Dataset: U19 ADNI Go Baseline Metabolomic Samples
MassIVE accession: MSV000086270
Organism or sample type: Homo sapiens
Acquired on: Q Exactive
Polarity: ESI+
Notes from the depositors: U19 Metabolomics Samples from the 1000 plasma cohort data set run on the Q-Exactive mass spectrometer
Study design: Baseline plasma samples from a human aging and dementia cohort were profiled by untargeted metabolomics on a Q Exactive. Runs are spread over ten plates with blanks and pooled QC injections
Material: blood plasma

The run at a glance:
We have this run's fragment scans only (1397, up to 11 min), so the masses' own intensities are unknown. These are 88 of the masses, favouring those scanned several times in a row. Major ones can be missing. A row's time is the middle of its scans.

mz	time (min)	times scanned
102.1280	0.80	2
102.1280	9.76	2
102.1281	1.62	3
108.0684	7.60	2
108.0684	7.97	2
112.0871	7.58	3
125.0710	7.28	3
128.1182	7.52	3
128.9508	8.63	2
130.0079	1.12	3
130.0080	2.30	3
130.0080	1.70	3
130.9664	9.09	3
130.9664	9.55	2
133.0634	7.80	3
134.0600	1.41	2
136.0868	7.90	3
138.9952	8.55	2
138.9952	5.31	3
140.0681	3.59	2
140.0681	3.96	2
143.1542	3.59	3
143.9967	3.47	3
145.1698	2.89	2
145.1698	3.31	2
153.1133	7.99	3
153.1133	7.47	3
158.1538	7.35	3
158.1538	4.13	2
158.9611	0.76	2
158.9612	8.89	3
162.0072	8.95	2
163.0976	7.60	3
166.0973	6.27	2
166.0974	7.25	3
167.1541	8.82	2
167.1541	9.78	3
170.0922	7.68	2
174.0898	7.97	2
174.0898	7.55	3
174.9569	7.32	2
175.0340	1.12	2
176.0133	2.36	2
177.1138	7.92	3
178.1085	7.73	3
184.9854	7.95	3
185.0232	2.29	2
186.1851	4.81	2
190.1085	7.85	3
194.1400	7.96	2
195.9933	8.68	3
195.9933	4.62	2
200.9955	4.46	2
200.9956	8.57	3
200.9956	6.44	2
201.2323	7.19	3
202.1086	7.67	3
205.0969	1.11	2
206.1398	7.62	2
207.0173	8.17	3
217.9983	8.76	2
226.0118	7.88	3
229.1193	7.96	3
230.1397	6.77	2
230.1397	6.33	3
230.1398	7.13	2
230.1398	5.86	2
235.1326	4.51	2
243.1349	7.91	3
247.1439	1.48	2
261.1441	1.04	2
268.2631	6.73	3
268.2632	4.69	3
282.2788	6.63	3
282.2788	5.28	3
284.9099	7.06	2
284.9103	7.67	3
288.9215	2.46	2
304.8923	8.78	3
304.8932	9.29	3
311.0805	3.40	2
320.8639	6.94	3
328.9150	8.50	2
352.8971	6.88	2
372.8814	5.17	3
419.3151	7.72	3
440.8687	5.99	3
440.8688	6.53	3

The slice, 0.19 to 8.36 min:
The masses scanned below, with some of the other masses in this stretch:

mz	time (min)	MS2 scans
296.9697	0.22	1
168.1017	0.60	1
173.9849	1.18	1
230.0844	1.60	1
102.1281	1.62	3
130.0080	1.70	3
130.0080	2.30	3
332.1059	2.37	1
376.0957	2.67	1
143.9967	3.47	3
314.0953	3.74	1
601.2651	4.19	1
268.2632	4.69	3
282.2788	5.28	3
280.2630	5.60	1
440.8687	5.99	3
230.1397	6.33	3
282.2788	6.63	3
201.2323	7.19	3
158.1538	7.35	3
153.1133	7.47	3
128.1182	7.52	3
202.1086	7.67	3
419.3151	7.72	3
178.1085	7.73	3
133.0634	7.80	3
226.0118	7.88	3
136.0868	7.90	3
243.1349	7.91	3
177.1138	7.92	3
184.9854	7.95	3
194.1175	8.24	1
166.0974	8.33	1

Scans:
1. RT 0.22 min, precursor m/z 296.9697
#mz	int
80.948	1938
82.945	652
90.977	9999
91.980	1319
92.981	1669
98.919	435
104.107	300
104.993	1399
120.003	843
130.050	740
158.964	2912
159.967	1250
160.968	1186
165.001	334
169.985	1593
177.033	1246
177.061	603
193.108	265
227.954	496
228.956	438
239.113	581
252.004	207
Likely inorganic or metal-containing ion. A better scan would help confirm this.

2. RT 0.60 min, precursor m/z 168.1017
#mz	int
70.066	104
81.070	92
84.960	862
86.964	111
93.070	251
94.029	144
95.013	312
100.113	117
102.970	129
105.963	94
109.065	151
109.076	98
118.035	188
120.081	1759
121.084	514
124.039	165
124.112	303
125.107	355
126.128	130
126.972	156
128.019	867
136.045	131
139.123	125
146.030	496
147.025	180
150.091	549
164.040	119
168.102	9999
The ion is C9H14NO2+.

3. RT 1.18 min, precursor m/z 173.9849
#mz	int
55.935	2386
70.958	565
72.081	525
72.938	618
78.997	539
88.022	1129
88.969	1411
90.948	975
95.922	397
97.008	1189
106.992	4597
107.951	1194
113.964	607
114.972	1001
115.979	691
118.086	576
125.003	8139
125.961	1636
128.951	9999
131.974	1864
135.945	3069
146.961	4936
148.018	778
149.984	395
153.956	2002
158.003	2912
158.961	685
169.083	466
Likely inorganic or metal-containing ion.

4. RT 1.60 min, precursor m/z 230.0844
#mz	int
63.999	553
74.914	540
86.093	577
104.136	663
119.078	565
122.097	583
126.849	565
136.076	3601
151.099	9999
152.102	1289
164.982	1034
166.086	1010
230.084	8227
[M+H]+ of C10H15NO3S; best candidate, uncertain: 4-methoxy-3,5-dimethyl-2-(methylsulfonylmethyl)pyridine, COc1c(C)cnc(CS(C)(=O)=O)c1C.
Possible structures for C10H15NO3S [M+H]+ (probability):
- 4-methoxy-3,5-dimethyl-2-(methylsulfonylmethyl)pyridine, COc1c(C)cnc(CS(C)(=O)=O)c1C, p=0.65
- not listed, p=0.35
Annotated peaks:
- 230.084 = C10H16NO3S+ precursor
- 166.086 = C9H12NO2+ (loss of CH4OS)
- 151.099 = C9H13NO+•
- 136.076 = C8H10NO+ (loss of C2H6O2S)
- 122.097 = C8H12N+ (loss of C2H4O3S)

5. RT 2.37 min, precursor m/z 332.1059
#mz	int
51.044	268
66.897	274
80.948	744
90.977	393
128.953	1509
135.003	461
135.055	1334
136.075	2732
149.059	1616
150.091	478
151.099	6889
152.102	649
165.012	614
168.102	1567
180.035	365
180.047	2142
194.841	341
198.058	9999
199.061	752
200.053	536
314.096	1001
[M+H]+ of C16H17N3O3S, probably COc1c(C)cnc(CS(=O)c2nc3ccc(O)cc3[nH]2)c1C.
Possible structures for C16H17N3O3S [M+H]+ (probability):
- COc1c(C)cnc(CS(=O)c2nc3ccc(O)cc3[nH]2)c1C, p=0.73
- COc1c(C)cnc(CS(=O)c2nc3c([nH]2)C=CCC3=O)c1C, p=0.03
- not listed, p=0.24
Annotated peaks:
- 314.096 = C16H16N3O2S+ (loss of H2O)
- 200.053 = C12H10NS+ (loss of C4H8N2O3)
- 198.058 = C9H12NO2S+ from *S(=O)Cc1ncc(C)c(OC)c1C
- 180.047 = C9H10NOS+ (loss of C7H8N2O2)
- 168.102 = C9H14NO2+ (loss of C7H4N2OS)
- 165.012 = C7H5N2OS+ (loss of C9H13NO2)
- 151.099 = C9H13NO+•
- 150.091 = C9H12NO+ from *Cc1ncc(C)c(OC)c1C
- 149.059 = C9H9O2+ (loss of C7H9N3OS)
- 136.075 = C8H10NO+ from *c1ncc(C)c(OC)c1C
- 135.055 = C7H7N2O+ from *c1nc2ccc(O)cc2[nH]1

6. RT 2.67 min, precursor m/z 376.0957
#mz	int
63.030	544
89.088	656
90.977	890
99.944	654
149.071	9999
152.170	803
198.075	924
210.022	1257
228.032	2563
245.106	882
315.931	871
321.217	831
[M+H]+ of C17H17N3O5S, probably COc1ccc2nc(S(=O)Cc3ncc(C(=O)O)c(OC)c3C)[nH]c2c1. Class: Benzimidazoles.
Possible structures for C17H17N3O5S [M+H]+ (probability):
- COc1ccc2nc(S(=O)Cc3ncc(C(=O)O)c(OC)c3C)[nH]c2c1, p=0.77
- not listed, p=0.23
Annotated peaks:
- 228.032 = C9H10NO4S+ from *S(=O)Cc1ncc(C(=O)O)c(OC)c1C
- 210.022 = C9H8NO3S+ (loss of C8H10N2O2)
- 198.075 = C9H12NO4+ (loss of C8H6N2OS)
- 149.071 = C8H9N2O+ from *c1nc2ccc(OC)cc2[nH]1

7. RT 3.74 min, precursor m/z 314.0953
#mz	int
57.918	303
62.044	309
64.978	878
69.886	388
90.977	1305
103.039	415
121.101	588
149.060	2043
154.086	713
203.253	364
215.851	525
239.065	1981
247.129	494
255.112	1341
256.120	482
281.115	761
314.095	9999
Mass differences fit C2H5NO2 to 239.065. By mass alone: 121.101 C9H13+, 103.039 C4H7O3+. No confident formula. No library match.

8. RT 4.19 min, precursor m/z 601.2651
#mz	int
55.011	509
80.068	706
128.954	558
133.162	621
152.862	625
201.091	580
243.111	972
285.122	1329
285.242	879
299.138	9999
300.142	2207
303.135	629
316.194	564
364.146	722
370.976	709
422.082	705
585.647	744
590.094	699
Ion C33H37N4O7+, likely [M+H]+ of C33H36N4O7; structure open. Class: Tetrapyrroles and derivatives.
Annotated peaks:
- 303.135 = C16H19N2O4+
- 299.138 = C17H19N2O3+
- 285.122 = C16H17N2O3+
- 201.091 = C13H13O2+

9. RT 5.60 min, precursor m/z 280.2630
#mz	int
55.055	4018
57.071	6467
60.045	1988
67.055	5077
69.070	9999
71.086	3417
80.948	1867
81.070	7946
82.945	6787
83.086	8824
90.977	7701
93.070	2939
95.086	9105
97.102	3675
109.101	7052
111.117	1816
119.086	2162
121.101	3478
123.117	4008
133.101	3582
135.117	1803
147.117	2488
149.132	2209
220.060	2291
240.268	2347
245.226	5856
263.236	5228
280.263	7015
The ion is C18H34NO+. Class: Fatty Acyls.
Annotated peaks:
- 280.263 = C18H34NO+ precursor
- 263.236 = C18H31O+ (loss of NH3)
- 245.226 = C18H29+ (loss of H2O + NH3)
- 149.132 = C11H17+ (loss of C7H17NO)
- 147.117 = C11H15+
- 135.117 = C10H15+ (loss of C8H19NO)
- 133.101 = C10H13+
- 123.117 = C9H15+ (loss of C9H19NO)
- 121.101 = C9H13+ (loss of C9H21NO)
- 119.086 = C9H11+
- 111.117 = C8H15+ (loss of C10H19NO)
- 109.101 = C8H13+ (loss of C10H21NO)
- 97.102 = C7H13+ (loss of C11H21NO)
- 95.086 = C7H11+ (loss of C11H23NO)
- 93.070 = C7H9+ (loss of C11H25NO)
- 83.086 = C6H11+ (loss of C12H23NO)
- 81.070 = C6H9+ (loss of C12H25NO)
- 71.086 = C5H11+
- 69.070 = C5H9+
- 67.055 = C5H7+
- 60.045 = C2H6NO+
- 57.071 = C4H9+
- 55.055 = C4H7+

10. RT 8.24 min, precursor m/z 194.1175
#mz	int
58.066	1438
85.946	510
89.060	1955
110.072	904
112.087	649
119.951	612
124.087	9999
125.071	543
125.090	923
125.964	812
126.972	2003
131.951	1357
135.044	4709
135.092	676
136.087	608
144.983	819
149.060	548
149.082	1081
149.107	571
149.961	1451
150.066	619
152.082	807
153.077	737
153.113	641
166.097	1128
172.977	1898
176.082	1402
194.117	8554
The ion is C11H16NO2+. A better scan would help confirm this.

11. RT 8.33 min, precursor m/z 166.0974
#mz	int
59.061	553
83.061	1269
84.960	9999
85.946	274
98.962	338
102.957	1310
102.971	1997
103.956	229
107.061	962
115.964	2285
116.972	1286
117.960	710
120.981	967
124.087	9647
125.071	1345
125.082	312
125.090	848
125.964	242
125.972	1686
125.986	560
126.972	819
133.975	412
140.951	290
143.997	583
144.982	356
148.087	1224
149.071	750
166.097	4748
Tentative composition C8H12N3O+. Some main peaks are unassigned, so the spectrum may be mixed.

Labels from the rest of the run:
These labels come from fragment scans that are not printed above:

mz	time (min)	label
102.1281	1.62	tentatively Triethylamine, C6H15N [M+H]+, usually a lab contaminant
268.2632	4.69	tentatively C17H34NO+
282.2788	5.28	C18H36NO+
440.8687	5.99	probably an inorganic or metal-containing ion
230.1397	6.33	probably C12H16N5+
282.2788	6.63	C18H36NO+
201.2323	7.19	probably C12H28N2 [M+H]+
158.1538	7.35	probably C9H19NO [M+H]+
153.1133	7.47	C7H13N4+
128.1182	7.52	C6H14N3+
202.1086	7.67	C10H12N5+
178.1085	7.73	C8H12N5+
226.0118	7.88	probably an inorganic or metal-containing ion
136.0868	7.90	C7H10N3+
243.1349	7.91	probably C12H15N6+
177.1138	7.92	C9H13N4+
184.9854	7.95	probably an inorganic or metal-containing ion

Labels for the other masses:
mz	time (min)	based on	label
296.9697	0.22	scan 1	probably an inorganic or metal-containing ion
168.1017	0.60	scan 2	probably C9H14NO2+
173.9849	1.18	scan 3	probably an inorganic or metal-containing ion
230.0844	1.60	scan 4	tentatively 4-methoxy-3,5-dimethyl-2-(methylsulfonylmethyl)pyridine, C10H15NO3S [M+H]+
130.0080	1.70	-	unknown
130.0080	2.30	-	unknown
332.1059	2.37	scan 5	likely COc1c(C)cnc(CS(=O)c2nc3ccc(O)cc3[nH]2)c1C, C16H17N3O3S [M+H]+
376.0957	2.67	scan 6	likely COc1ccc2nc(S(=O)Cc3ncc(C(=O)O)c(OC)c3C)[nH]c2c1, C17H17N3O5S [M+H]+
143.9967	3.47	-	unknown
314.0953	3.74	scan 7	unknown
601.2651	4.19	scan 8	probably C33H36N4O7 [M+H]+
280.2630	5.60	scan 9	C18H34NO+
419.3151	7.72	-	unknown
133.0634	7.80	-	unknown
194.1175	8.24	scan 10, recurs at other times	probably C11H16NO2+ (perhaps background, or a peak's tail)
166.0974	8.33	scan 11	tentatively C8H12N3O+ (the spectrum may be mixed)